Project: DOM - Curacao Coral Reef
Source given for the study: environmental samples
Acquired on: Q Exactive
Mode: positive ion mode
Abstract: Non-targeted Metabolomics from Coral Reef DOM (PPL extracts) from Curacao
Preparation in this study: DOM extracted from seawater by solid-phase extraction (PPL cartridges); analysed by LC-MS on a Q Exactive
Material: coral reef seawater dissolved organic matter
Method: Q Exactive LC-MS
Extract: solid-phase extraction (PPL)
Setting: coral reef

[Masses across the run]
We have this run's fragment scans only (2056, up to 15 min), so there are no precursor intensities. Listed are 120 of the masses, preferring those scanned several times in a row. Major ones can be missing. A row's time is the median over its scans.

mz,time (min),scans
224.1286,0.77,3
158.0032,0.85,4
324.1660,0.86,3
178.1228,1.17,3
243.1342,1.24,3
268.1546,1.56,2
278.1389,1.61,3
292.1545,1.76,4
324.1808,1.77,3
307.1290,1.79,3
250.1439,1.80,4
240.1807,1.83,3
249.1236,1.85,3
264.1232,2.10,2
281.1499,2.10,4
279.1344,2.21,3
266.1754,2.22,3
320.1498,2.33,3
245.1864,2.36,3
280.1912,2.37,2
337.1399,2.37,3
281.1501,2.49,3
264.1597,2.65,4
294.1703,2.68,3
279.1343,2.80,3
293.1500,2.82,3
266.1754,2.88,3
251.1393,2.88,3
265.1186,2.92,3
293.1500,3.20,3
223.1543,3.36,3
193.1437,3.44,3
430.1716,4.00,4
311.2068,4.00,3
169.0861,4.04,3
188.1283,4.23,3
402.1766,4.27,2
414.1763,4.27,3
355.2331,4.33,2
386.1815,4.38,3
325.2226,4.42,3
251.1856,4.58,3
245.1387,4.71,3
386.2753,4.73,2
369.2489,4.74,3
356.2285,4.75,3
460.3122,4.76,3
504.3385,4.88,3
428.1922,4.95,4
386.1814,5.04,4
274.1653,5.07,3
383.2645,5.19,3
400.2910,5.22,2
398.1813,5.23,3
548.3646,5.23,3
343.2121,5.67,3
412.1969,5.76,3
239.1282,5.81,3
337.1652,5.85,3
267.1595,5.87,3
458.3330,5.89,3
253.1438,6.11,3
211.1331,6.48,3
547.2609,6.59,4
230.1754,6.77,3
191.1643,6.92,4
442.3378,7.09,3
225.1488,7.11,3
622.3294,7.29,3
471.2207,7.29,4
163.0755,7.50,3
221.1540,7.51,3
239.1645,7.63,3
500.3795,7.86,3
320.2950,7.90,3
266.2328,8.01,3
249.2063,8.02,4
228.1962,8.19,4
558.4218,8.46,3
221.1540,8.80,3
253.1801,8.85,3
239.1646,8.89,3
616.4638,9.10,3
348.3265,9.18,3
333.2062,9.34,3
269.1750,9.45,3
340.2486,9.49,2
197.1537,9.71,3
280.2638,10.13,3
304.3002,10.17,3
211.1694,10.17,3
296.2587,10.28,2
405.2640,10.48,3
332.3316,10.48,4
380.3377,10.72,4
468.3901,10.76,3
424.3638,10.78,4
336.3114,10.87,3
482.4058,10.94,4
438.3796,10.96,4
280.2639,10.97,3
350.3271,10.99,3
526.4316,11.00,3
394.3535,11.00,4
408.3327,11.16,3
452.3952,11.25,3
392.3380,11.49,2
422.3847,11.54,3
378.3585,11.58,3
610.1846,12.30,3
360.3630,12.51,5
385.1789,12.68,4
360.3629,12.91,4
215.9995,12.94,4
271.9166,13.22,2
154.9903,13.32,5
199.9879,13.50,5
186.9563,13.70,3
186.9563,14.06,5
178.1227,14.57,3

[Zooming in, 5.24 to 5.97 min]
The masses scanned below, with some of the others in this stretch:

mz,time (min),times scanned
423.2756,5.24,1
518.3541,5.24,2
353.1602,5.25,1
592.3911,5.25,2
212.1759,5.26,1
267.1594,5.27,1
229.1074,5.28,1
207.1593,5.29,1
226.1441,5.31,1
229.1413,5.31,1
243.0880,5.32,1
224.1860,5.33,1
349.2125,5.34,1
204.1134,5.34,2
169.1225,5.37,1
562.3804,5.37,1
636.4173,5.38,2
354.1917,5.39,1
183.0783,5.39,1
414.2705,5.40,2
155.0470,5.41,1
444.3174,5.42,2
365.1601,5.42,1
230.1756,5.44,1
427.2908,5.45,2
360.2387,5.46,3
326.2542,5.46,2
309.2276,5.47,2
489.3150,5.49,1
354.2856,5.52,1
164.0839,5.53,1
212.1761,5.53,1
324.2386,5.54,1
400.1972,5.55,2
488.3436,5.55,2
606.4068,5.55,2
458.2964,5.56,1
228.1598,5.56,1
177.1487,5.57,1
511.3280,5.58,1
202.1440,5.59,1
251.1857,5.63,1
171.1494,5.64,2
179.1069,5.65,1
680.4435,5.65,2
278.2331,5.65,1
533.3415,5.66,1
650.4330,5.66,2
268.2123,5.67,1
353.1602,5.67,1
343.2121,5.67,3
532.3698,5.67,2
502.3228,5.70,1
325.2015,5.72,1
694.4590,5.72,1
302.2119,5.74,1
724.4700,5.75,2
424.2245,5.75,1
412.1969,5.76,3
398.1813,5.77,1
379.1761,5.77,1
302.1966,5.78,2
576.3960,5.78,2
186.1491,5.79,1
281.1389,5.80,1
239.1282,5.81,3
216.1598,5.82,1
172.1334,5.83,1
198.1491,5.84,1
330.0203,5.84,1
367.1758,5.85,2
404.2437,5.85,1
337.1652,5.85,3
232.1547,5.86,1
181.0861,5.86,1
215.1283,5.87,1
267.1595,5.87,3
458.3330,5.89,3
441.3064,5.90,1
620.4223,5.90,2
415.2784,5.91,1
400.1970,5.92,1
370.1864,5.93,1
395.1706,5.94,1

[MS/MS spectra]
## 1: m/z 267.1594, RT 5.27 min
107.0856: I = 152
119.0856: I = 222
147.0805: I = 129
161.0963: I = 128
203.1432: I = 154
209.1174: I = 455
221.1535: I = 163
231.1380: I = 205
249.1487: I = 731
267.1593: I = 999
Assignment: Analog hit: parthenolide | C=C1C(=O)OC2C1CCC(C)=CCCC1(C)OC21 | [M+H]+ | delta +18.0106 | +H2O. That gives C15H23O4+. Reads as water added: a hydrated form, or a less dehydrated ion of the same compound. The formula is firmer than the structure.
Annotated peaks: 107.0856 C8H11+; 119.0856 C9H11+; 147.0805 C10H11O+; 161.0963 C11H13O+; 203.1432 C14H19O+; 209.1174 C12H17O3+; 221.1535 C14H21O2+; 231.1380 C15H19O2+; 249.1487 C15H21O3+; 267.1593 C15H23O4+ (precursor)

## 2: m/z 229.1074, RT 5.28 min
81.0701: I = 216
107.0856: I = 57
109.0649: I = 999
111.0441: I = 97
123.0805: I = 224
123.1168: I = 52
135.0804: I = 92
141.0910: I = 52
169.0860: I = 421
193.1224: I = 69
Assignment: C11H17O5+; most likely C11H16O5 as [M+H]+. No structure assigned.
Annotated peaks: 81.0701 C6H9+; 107.0856 C8H11+; 109.0649 C7H9O+; 111.0441 C6H7O2+; 123.0805 C8H11O+; 123.1168 C9H15+; 135.0804 C9H11O+; 141.0910 C8H13O2+; 169.0860 C9H13O3+

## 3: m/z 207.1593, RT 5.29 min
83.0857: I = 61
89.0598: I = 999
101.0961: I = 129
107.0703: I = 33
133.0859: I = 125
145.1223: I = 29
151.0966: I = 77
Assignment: The ion is C10H23O4+.
Annotated peaks: 83.0857 C6H11+; 89.0598 C4H9O2+; 101.0961 C6H13O+; 133.0859 C6H13O3+; 151.0966 C6H15O4+

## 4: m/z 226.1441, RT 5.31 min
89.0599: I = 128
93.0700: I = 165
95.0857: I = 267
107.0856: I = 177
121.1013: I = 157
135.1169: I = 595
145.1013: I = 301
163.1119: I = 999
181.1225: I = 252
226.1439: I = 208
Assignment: The ion is C12H20NO3+.
Annotated peaks: 93.0700 C7H9+; 95.0857 C7H11+; 107.0856 C8H11+; 121.1013 C9H13+; 135.1169 C10H15+; 145.1013 C11H13+; 163.1119 C11H15O+; 181.1225 C11H17O2+; 226.1439 C12H20NO3+ (precursor)

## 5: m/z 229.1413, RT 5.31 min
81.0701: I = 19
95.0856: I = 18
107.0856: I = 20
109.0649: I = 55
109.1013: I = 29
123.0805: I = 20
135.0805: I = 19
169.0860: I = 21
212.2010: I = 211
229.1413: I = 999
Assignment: The ion is C10H22NaO4+. Another ion of the same compound would help confirm this.

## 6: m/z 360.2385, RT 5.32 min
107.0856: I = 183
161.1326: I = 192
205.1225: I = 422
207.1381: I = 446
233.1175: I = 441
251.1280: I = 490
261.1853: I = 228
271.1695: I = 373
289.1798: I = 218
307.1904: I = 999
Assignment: C18H34NO6+; most likely C18H30O6 as [M+NH4]+. No structure assigned.
Annotated peaks: 107.0856 C8H11+; 161.1326 C12H17+; 261.1853 C17H25O2+; 271.1695 C18H23O2+; 289.1798 C18H25O3+; 307.1904 C18H27O4+

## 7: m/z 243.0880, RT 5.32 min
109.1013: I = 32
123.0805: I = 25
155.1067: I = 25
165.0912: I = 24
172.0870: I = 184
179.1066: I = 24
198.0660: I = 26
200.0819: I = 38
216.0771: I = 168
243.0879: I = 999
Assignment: [M+H]+ of C12H10N4O2; best candidate, uncertain: lumichrome, Cc1cc2nc3[nH]c(=O)[nH]c(=O)c3nc2cc1C. Likely class: Pteridines and derivatives.
Possible structures for C12H10N4O2 [M+H]+ (probability): lumichrome, Cc1cc2nc3[nH]c(=O)[nH]c(=O)c3nc2cc1C: 56%; Cc1cc(C)c2nc3c(=O)[nH][nH]c(=O)c3nc2c1: 5%; not listed: 39%
Annotated peaks: 172.0870 C10H10N3+; 198.0660 C11H8N3O+; 200.0819 C11H10N3O+; 216.0771 C11H10N3O2+; 243.0879 C12H11N4O2+ (precursor)

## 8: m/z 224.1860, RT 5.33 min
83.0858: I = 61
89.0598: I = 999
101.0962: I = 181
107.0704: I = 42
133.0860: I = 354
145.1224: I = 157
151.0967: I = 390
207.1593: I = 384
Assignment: [M+NH4]+ of C10H22O4: Triethylene glycol monobutyl ether, CCCCOCCOCCOCCO.
Possible structures for C10H22O4 [M+NH4]+ (probability): Triethylene glycol monobutyl ether, CCCCOCCOCCOCCO: 96%; not listed: 4%
Annotated peaks: 83.0858 C6H11+; 89.0598 C4H9O2+ (*CCOCCO); 101.0962 C6H13O+ (*CCOCCCC); 107.0704 C4H11O3+ (*OCCOCCO); 145.1224 C8H17O2+ (*CCOCCOCCCC); 151.0967 C6H15O4+ (*OCCOCCOCCO); 207.1593 C10H23O4+

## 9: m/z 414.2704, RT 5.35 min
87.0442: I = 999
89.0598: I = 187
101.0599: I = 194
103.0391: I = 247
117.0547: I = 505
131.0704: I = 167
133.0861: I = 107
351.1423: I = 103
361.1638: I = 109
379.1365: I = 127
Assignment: C18H40NO9+; most likely C18H36O9 as [M+NH4]+. No structure assigned.
Possible structures for C18H36O9 [M+NH4]+ (probability): CCOCCOCCOCCOCCOCCOCCOCCC(=O)OC: 10%; CCOC(=O)CCOCCOCCOCCOCCOCCOCCOC: 5%; CC(C)(C)OC(=O)COCCOCCOCCOCCOCCOCCO: 3%; not listed: 82%
Annotated peaks: 87.0442 C4H7O2+; 89.0598 C4H9O2+; 101.0599 C5H9O2+; 103.0391 C4H7O3+; 117.0547 C5H9O3+; 131.0704 C6H11O3+; 133.0861 C6H13O3+

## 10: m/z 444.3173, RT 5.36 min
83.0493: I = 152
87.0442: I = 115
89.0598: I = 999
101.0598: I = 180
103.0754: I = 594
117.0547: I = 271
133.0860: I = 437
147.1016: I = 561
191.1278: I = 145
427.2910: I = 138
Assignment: C20H46NO9+; most likely C20H42O9 as [M+NH4]+. No structure assigned.
Annotated peaks: 83.0493 C5H7O+; 87.0442 C4H7O2+; 89.0598 C4H9O2+; 101.0598 C5H9O2+; 103.0754 C5H11O2+; 117.0547 C5H9O3+; 133.0860 C6H13O3+; 147.1016 C7H15O3+; 191.1278 C9H19O4+; 427.2910 C20H43O9+

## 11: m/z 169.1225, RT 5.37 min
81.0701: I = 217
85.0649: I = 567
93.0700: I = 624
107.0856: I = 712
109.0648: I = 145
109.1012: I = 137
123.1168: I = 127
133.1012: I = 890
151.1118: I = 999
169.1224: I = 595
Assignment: The ion is C10H17O2+.
Annotated peaks: 81.0701 C6H9+; 85.0649 C5H9O+; 93.0700 C7H9+; 107.0856 C8H11+; 109.0648 C7H9O+; 109.1012 C8H13+; 123.1168 C9H15+; 133.1012 C10H13+; 151.1118 C10H15O+; 169.1224 C10H17O2+ (precursor)

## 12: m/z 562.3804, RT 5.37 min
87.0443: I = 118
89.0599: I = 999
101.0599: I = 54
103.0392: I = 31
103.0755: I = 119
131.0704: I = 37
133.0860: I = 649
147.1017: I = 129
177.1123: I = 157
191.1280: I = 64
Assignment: C25H56NO12+; most likely C25H52O12 as [M+NH4]+. No structure assigned.
Possible structures for C25H52O12 [M+NH4]+ (probability): CC(C)OCCOCCOCCOCCOCCOCCOCCOCCOCCOCCOCCO: 6%; CCOCCOCCOCCOCCOCCOCCOCCOCCOCCOCCOCCOC: 5%; CC(COCCOCCOCCOCCOCCO)OCC(C)OCC(C)OCCOCCOCCO (in silico): 4%; not listed: 85%
Annotated peaks: 87.0443 C4H7O2+; 89.0599 C4H9O2+; 101.0599 C5H9O2+; 103.0755 C5H11O2+; 133.0860 C6H13O3+; 147.1017 C7H15O3+; 177.1123 C8H17O4+; 191.1280 C9H19O4+

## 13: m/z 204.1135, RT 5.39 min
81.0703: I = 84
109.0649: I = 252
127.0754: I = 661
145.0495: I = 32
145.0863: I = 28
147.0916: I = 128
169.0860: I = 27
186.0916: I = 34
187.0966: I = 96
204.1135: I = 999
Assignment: Best ion formula, uncertain: C11H14N3O+. A better scan would help confirm this.

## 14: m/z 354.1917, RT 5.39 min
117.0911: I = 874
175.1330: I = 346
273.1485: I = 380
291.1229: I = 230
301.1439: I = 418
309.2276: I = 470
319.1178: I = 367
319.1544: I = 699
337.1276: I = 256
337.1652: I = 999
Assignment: The ion is C18H28NO6+.
Annotated peaks: 117.0911 C6H13O2+; 175.1330 C9H19O3+; 273.1485 C17H21O3+; 291.1229 C16H19O5+; 301.1439 C18H21O4+; 319.1544 C18H23O5+; 337.1652 C18H25O6+

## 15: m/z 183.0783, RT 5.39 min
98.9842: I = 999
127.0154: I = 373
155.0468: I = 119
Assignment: [M+H]+ of C6H15O4P: Triethyl phosphate, CCOP(=O)(OCC)OCC.
Possible structures for C6H15O4P [M+H]+ (probability): Triethyl phosphate, CCOP(=O)(OCC)OCC: 98%; not listed: 2%
Annotated peaks: 98.9842 H4O4P+; 127.0154 C2H8O4P+; 155.0468 C4H12O4P+

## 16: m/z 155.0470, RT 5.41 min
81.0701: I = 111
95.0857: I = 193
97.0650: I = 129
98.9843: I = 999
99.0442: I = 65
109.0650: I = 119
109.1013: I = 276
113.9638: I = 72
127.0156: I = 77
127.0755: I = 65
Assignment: The ion is C4H12O4P+. May be an in-source fragment.
Annotated peaks: 98.9843 H4O4P+; 127.0156 C2H8O4P+

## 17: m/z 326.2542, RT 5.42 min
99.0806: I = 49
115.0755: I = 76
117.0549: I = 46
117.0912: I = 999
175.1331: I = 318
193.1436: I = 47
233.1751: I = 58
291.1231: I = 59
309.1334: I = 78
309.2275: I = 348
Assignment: C15H36NO6+; most likely C15H32O6 as [M+NH4]+. No structure assigned.
Annotated peaks: 99.0806 C6H11O+; 115.0755 C6H11O2+; 117.0549 C5H9O3+; 117.0912 C6H13O2+; 175.1331 C9H19O3+; 193.1436 C9H21O4+; 233.1751 C12H25O4+; 309.2275 C15H33O6+

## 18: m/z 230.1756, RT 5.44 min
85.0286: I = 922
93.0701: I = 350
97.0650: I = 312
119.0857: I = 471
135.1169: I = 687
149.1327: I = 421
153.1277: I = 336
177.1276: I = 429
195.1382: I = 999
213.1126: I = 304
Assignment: C12H24NO3+; most likely C12H20O3 as [M+NH4]+. No structure assigned.
Annotated peaks: 85.0286 C4H5O2+; 93.0701 C7H9+; 97.0650 C6H9O+; 119.0857 C9H11+; 135.1169 C10H15+; 149.1327 C11H17+; 153.1277 C10H17O+; 177.1276 C12H17O+; 195.1382 C12H19O2+

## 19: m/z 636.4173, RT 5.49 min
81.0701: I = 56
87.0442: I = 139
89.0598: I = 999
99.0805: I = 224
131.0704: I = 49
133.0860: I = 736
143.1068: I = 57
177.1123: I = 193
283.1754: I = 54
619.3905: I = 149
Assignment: C28H62NO14+; most likely C28H58O14 as [M+NH4]+. No structure assigned.
Annotated peaks: 81.0701 C6H9+; 87.0442 C4H7O2+; 89.0598 C4H9O2+; 99.0805 C6H11O+; 131.0704 C6H11O3+; 133.0860 C6H13O3+; 143.1068 C8H15O2+; 177.1123 C8H17O4+; 283.1754 C12H27O7+; 619.3905 C28H59O14+

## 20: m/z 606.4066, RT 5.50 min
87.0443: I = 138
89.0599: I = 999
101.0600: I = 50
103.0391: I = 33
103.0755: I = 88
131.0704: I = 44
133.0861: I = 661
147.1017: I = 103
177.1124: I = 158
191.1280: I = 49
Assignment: C27H60NO13+; most likely C27H56O13 as [M+NH4]+. No structure assigned. Likely class: Organooxygen compounds.
Annotated peaks: 87.0443 C4H7O2+; 89.0599 C4H9O2+; 101.0600 C5H9O2+; 103.0755 C5H11O2+; 131.0704 C6H11O3+; 133.0861 C6H13O3+; 147.1017 C7H15O3+; 177.1124 C8H17O4+; 191.1280 C9H19O4+

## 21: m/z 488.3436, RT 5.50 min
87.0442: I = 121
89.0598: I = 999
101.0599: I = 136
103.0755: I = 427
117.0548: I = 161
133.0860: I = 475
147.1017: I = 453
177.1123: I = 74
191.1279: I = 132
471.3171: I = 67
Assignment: C22H50NO10+; most likely C22H46O10 as [M+NH4]+. No structure assigned.
Annotated peaks: 87.0442 C4H7O2+; 89.0598 C4H9O2+; 101.0599 C5H9O2+; 103.0755 C5H11O2+; 117.0548 C5H9O3+; 133.0860 C6H13O3+; 147.1017 C7H15O3+; 177.1123 C8H17O4+; 191.1279 C9H19O4+; 471.3171 C22H47O10+

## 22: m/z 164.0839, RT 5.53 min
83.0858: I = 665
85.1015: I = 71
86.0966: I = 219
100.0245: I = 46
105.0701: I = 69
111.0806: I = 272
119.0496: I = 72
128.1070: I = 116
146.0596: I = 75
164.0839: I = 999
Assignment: Best ion formula, uncertain: C7H15ClNO+.
Possible structures for C7H14ClNO [M+H]+ (probability): 7-chloroheptanamide, NC(=O)CCCCCCCl: 23%; not listed: 77%
Annotated peaks: 83.0858 C6H11+; 85.1015 C6H13+; 86.0966 C5H12N+; 128.1070 C7H14NO+; 164.0839 C7H15ClNO+ (precursor)

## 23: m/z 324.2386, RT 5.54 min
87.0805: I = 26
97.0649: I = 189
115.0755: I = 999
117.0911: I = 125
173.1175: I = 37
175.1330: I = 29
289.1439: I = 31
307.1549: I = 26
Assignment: C15H34NO6+; most likely C15H30O6 as [M+NH4]+. No structure assigned.
Annotated peaks: 97.0649 C6H9O+; 115.0755 C6H11O2+; 117.0911 C6H13O2+

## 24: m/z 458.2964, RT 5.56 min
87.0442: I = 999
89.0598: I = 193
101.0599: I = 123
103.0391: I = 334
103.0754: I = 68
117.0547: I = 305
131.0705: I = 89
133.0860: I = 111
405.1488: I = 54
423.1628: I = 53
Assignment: C20H44NO10+; most likely C20H40O10 as [M+NH4]+. No structure assigned.
Possible structures for C20H40O10 [M+NH4]+ (probability): CCOC(=O)CCOCCOCCOCCOCCOCCOCCOCCOC: 8%; CCOCCOCCOCCOCCOCCOCCOCCOCCC(=O)OC: 8%; not listed: 84%
Annotated peaks: 87.0442 C4H7O2+; 89.0598 C4H9O2+; 101.0599 C5H9O2+; 103.0391 C4H7O3+; 103.0754 C5H11O2+; 117.0547 C5H9O3+; 131.0705 C6H11O3+; 133.0860 C6H13O3+

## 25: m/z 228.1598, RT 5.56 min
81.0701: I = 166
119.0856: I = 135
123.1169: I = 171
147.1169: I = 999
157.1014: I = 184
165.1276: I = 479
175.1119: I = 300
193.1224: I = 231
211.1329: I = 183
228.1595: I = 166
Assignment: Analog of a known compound (NC(CCCCCC(=O)O)CCCCC(=O)O); mass difference -18.0106, -H2O. Ion formula C12H22NO3+. Reads as water lost: an anhydro form, or an in-source dehydration ion of the same compound. The scaffold is a hypothesis.
Annotated peaks: 81.0701 C6H9+; 119.0856 C9H11+; 123.1169 C9H15+; 147.1169 C11H15+; 157.1014 C12H13+; 165.1276 C11H17O+; 175.1119 C12H15O+; 193.1224 C12H17O2+; 211.1329 C12H19O3+; 228.1595 C12H22NO3+ (precursor)

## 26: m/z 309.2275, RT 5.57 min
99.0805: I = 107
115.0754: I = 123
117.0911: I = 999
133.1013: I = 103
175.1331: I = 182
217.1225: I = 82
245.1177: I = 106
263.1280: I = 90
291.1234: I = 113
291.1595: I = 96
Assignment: Elutes with scan 17, and together they fit one molecule, C15H32O6, as [M+NH4]+ there and [M+H]+ here. The ion is then C15H33O6+.
Annotated peaks: 99.0805 C6H11O+; 115.0754 C6H11O2+; 117.0911 C6H13O2+; 133.1013 C10H13+; 175.1331 C9H19O3+

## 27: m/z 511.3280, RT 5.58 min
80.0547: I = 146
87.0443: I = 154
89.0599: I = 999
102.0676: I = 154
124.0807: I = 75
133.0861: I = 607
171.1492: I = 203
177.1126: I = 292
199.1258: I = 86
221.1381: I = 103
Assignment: Fragments with one fitting formula: 171.1492 C9H19N2O+, 133.0861 C6H13O3+, 89.0599 C4H9O2+, 87.0443 C4H7O2+. Often a marker: 133.0861 (polyethylene glycol unit), 89.0599 (polyethylene glycol unit); isomers are possible. Formula candidates: C28H47O8+, score 0.19.

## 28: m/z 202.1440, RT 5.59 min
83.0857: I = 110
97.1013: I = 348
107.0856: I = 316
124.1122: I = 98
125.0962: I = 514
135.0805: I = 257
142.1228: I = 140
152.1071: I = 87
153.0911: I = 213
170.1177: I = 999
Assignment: The ion is C10H20NO3+. Likely class: Fatty Acyls.
Annotated peaks: 83.0857 C6H11+; 97.1013 C7H13+; 107.0856 C8H11+; 124.1122 C8H14N+; 125.0962 C8H13O+; 135.0805 C9H11O+; 142.1228 C8H16NO+; 152.1071 C9H14NO+; 153.0911 C9H13O2+; 170.1177 C9H16NO2+

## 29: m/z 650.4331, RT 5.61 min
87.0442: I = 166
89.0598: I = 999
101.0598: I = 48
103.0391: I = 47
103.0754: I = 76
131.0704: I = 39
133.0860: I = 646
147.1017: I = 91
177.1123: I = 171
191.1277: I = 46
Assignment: C29H64NO14+; most likely C29H60O14 as [M+NH4]+. No structure assigned.
Annotated peaks: 87.0442 C4H7O2+; 89.0598 C4H9O2+; 101.0598 C5H9O2+; 103.0391 C4H7O3+; 103.0754 C5H11O2+; 133.0860 C6H13O3+; 147.1017 C7H15O3+; 177.1123 C8H17O4+; 191.1277 C9H19O4+

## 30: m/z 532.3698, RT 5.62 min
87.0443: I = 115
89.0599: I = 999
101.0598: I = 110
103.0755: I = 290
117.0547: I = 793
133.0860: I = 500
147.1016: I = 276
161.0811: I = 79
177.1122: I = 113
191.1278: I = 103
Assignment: C24H54NO11+; most likely C24H50O11 as [M+NH4]+. No structure assigned.
Possible structures for C24H50O11 [M+NH4]+ (probability): COCCOCCOCCOCCOCCOCCOCCOCCOCCOCCOC(C)C: 11%; not listed: 89%
Annotated peaks: 87.0443 C4H7O2+; 89.0599 C4H9O2+; 101.0598 C5H9O2+; 103.0755 C5H11O2+; 117.0547 C5H9O3+; 133.0860 C6H13O3+; 147.1016 C7H15O3+; 161.0811 C7H13O4+; 177.1122 C8H17O4+; 191.1278 C9H19O4+

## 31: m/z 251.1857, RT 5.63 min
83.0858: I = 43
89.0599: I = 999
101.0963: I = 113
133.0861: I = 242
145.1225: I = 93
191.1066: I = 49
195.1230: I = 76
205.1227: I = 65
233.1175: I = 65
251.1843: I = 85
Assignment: Formula C12H26O5, ion [M+H]+. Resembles Tetraethyleneglycol monobutyl ether (O(CCO)CCOCCOCCOCCCC) but not peak for peak; possibly an isomer.
Annotated peaks: 83.0858 C6H11+; 89.0599 C4H9O2+; 101.0963 C6H13O+; 133.0861 C6H13O3+; 145.1225 C8H17O2+; 195.1230 C8H19O5+; 251.1843 C12H27O5+ (precursor)

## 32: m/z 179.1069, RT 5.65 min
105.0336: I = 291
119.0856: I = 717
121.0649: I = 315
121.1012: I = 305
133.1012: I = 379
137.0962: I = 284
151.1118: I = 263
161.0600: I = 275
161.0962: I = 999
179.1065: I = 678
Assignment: The ion is C11H15O2+.
Annotated peaks: 105.0336 C7H5O+; 119.0856 C9H11+; 121.0649 C8H9O+; 121.1012 C9H13+; 133.1012 C10H13+; 137.0962 C9H13O+; 151.1118 C10H15O+; 161.0962 C11H13O+; 179.1065 C11H15O2+ (precursor)

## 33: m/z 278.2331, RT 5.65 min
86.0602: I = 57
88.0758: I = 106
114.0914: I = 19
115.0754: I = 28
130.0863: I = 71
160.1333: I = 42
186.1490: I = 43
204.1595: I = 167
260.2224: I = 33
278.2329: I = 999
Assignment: C14H32NO4+; most likely C14H31NO4 as [M+H]+. No structure assigned.
Possible structures for C14H31NO4 [M+H]+ (probability): 1-butoxy-3-[(3-butoxy-2-hydroxypropyl)amino]propan-2-ol, CCCCOCC(O)CNCC(O)COCCCC: 44%; not listed: 56%
Annotated peaks: 86.0602 C4H8NO+; 88.0758 C4H10NO+; 114.0914 C6H12NO+; 115.0754 C6H11O2+; 130.0863 C6H12NO2+; 160.1333 C8H18NO2+; 204.1595 C10H22NO3+; 260.2224 C14H30NO3+; 278.2329 C14H32NO4+ (precursor)

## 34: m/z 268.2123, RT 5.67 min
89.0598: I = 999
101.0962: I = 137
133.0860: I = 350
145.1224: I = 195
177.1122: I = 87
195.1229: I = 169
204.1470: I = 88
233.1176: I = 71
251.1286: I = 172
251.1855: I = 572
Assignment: Elutes with scan 31, and the two masses fit one molecule, C12H26O5, as [M+H]+ there and [M+NH4]+ here. [M+NH4]+ of C12H26O5; best candidate, uncertain: Tetraethyleneglycol monobutyl ether, CCCCOCCOCCOCCOCCO.
Possible structures for C12H26O5 [M+NH4]+ (probability): Tetraethyleneglycol monobutyl ether, CCCCOCCOCCOCCOCCO: 68%; not listed: 32%
Annotated peaks: 89.0598 C4H9O2+; 101.0962 C6H13O+; 133.0860 C6H13O3+; 145.1224 C8H17O2+; 195.1229 C8H19O5+; 251.1855 C12H27O5+

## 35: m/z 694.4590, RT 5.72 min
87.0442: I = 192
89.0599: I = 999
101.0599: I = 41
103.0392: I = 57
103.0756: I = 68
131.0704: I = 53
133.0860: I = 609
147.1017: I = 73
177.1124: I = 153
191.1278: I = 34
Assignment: C31H68NO15+; most likely C31H64O15 as [M+NH4]+. No structure assigned.
Annotated peaks: 87.0442 C4H7O2+; 89.0599 C4H9O2+; 101.0599 C5H9O2+; 103.0392 C4H7O3+; 103.0756 C5H11O2+; 131.0704 C6H11O3+; 133.0860 C6H13O3+; 147.1017 C7H15O3+; 177.1124 C8H17O4+

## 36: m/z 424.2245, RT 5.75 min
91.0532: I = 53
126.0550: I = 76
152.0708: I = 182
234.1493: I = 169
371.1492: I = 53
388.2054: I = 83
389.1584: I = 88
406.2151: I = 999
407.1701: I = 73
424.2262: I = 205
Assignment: Fragments with one fitting formula: 152.0708 C8H10NO2+, 126.0550 C6H8NO2+. Formula candidates: C23H35ClNO4+, score 0.13.

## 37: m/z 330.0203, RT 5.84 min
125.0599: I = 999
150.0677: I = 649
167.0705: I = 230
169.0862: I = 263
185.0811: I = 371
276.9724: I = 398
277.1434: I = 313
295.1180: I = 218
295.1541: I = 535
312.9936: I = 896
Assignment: Mass differences fit NH3 to 312.9936. Fragments with one fitting formula: 125.0599 C7H9O2+. Formula candidates: C13H13ClNO5S+, score 0.32; C12H13NO6PS+, score 0.27.

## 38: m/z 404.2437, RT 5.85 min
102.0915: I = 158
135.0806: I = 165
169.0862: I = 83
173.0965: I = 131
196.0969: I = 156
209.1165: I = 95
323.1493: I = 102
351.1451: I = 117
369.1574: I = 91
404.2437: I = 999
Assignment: Best ion formula, uncertain: C23H34NO5+.
Annotated peaks: 102.0915 C5H12NO+; 135.0806 C9H11O+; 169.0862 C9H13O3+; 173.0965 C12H13O+; 196.0969 C10H14NO3+; 209.1165 C12H17O3+; 404.2437 C23H34NO5+ (precursor)

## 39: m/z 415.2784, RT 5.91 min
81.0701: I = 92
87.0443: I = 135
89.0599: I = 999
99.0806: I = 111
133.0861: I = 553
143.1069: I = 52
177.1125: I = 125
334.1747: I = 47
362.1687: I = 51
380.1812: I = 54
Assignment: Fragments with one fitting formula: 143.1069 C8H15O2+, 133.0861 C6H13O3+, 99.0806 C6H11O+, 89.0599 C4H9O2+, 87.0443 C4H7O2+, 81.0701 C6H9+. Often a marker: 133.0861 (polyethylene glycol unit), 89.0599 (polyethylene glycol unit); isomers are possible.

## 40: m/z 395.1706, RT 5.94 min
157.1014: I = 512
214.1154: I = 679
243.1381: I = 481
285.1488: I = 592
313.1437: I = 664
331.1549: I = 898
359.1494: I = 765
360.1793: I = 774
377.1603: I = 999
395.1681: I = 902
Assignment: C20H27O8+; most likely C20H26O8 as [M+H]+. No structure assigned.
Annotated peaks: 157.1014 C12H13+; 243.1381 C16H19O2+; 285.1488 C18H21O3+; 313.1437 C19H21O4+; 331.1549 C19H23O5+; 359.1494 C20H23O6+; 377.1603 C20H25O7+; 395.1681 C20H27O8+ (precursor)

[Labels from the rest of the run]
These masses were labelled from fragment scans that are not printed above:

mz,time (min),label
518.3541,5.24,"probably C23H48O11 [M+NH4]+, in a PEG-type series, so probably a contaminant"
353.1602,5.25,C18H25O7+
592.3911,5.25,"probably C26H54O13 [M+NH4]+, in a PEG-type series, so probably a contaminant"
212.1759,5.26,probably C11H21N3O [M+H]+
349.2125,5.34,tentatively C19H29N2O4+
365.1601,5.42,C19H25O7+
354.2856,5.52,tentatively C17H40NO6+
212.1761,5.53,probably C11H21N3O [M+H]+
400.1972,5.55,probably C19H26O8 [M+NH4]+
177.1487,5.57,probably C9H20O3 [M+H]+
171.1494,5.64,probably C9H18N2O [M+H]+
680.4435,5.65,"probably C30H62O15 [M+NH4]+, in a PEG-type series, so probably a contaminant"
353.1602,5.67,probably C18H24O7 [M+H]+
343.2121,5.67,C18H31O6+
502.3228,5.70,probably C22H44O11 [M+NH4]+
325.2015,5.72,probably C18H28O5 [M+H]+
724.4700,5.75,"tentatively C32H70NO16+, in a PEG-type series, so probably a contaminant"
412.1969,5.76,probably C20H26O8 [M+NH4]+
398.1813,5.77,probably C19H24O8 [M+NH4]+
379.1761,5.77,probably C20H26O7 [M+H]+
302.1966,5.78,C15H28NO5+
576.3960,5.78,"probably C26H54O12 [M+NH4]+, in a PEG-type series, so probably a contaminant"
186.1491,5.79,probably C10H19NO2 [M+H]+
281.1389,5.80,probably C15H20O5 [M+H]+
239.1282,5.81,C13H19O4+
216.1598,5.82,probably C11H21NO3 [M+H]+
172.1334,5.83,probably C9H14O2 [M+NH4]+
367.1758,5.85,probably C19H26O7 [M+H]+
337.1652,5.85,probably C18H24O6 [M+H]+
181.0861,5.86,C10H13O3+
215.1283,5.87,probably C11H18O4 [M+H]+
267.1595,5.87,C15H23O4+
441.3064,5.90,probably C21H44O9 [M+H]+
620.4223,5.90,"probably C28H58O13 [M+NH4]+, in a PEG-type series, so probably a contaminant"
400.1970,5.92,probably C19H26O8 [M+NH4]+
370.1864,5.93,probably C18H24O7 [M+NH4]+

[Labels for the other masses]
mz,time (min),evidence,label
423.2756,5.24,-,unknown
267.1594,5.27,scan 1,C15H23O4+
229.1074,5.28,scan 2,probably C11H16O5 [M+H]+
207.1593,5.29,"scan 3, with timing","probably [M+H]+ of the molecule that gives 224.1860 (Triethylene glycol monobutyl ether), usually a lab contaminant"
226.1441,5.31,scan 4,C12H20NO3+
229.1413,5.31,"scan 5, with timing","probably [M+Na]+ of the molecule that gives 224.1860 (Triethylene glycol monobutyl ether), usually a lab contaminant"
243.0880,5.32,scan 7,"tentatively lumichrome, C12H10N4O2 [M+H]+"
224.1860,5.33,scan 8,"Triethylene glycol monobutyl ether, C10H22O4 [M+NH4]+, usually a lab contaminant"
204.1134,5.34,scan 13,tentatively C11H14N3O+
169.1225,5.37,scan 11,C10H17O2+
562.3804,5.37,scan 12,"probably C25H52O12 [M+NH4]+, in a PEG-type series, so probably a contaminant"
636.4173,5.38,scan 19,"probably C28H58O14 [M+NH4]+, in a PEG-type series, so probably a contaminant"
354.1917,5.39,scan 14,C18H28NO6+
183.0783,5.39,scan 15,"Triethyl phosphate, C6H15O4P [M+H]+, usually a lab contaminant"
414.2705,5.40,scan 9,probably C18H36O9 [M+NH4]+
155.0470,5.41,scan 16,probably C4H12O4P+
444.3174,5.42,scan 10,"probably C20H42O9 [M+NH4]+, in a PEG-type series, so probably a contaminant"
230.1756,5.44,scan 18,probably C12H20O3 [M+NH4]+
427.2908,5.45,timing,"probably [M+H]+ of the molecule that gives 444.3174 (C20H42O9), in a PEG-type series, so probably a contaminant"
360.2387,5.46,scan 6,probably C18H30O6 [M+NH4]+
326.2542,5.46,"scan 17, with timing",probably [M+NH4]+ of the molecule that gives 309.2276 (C15H32O6)
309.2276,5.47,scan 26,probably C15H32O6 [M+H]+
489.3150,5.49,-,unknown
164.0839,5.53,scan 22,tentatively C7H15ClNO+
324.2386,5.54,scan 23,probably C15H30O6 [M+NH4]+
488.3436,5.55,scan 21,"probably C22H46O10 [M+NH4]+, in a PEG-type series, so probably a contaminant"
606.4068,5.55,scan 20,"probably C27H56O13 [M+NH4]+, in a PEG-type series, so probably a contaminant"
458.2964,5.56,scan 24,probably C20H40O10 [M+NH4]+
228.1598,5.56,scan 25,C12H22NO3+
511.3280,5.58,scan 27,unknown
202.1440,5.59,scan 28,C10H20NO3+
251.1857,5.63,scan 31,"tentatively Tetraethyleneglycol monobutyl ether or an isomer, C12H26O5 [M+H]+, usually a lab contaminant"
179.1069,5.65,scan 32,C11H15O2+
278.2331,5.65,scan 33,probably C14H31NO4 [M+H]+
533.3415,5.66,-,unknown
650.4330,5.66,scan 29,"probably C29H60O14 [M+NH4]+, in a PEG-type series, so probably a contaminant"
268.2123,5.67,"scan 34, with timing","probably [M+NH4]+ of the molecule that gives 251.1857 (tentatively Tetraethyleneglycol monobutyl ether or an isomer), usually a lab contaminant"
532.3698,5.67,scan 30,"probably C24H50O11 [M+NH4]+, in a PEG-type series, so probably a contaminant"
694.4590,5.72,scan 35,"probably C31H64O15 [M+NH4]+, in a PEG-type series, so probably a contaminant"
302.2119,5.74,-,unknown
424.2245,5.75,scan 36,unknown
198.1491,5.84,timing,probably [M+H-H2O]+ of the molecule that gives 216.1598 (C11H21NO3)
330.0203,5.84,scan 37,unknown
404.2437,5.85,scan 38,tentatively C23H34NO5+
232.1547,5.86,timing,probably [M+NH4]+ of the molecule that gives 215.1283 (C11H18O4)
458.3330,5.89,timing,probably [M+NH4]+ of the molecule that gives 441.3064 (C21H44O9)
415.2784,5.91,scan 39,unknown
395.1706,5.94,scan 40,probably C20H26O8 [M+H]+

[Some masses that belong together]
- At 5.33 min, 3 masses probably come from one molecule, Triethylene glycol monobutyl ether (C10H22O4), usually a lab contaminant: 224.1860 [M+NH4]+, 207.1593 [M+H]+ and 229.1413 [M+Na]+.
- At 5.42 min, 2 masses probably come from one molecule, C20H42O9, in a PEG-type series, so probably a contaminant: 444.3174 [M+NH4]+ and 427.2908 [M+H]+.
- At 5.47 min, 2 masses probably come from one molecule, C15H32O6: 309.2276 [M+H]+ and 326.2542 [M+NH4]+.
- At 5.63 min, 2 masses probably come from one molecule, tentatively Tetraethyleneglycol monobutyl ether or an isomer (C12H26O5), usually a lab contaminant: 251.1857 [M+H]+ and 268.2123 [M+NH4]+.
- At 5.82 min, 2 masses probably come from one molecule, C11H21NO3: 216.1598 [M+H]+ and 198.1491 [M+H-H2O]+.
- At 5.87 min, 2 masses probably come from one molecule, C11H18O4: 215.1283 [M+H]+ and 232.1547 [M+NH4]+.
- At 5.90 min, 2 masses probably come from one molecule, C21H44O9: 441.3064 [M+H]+ and 458.3330 [M+NH4]+.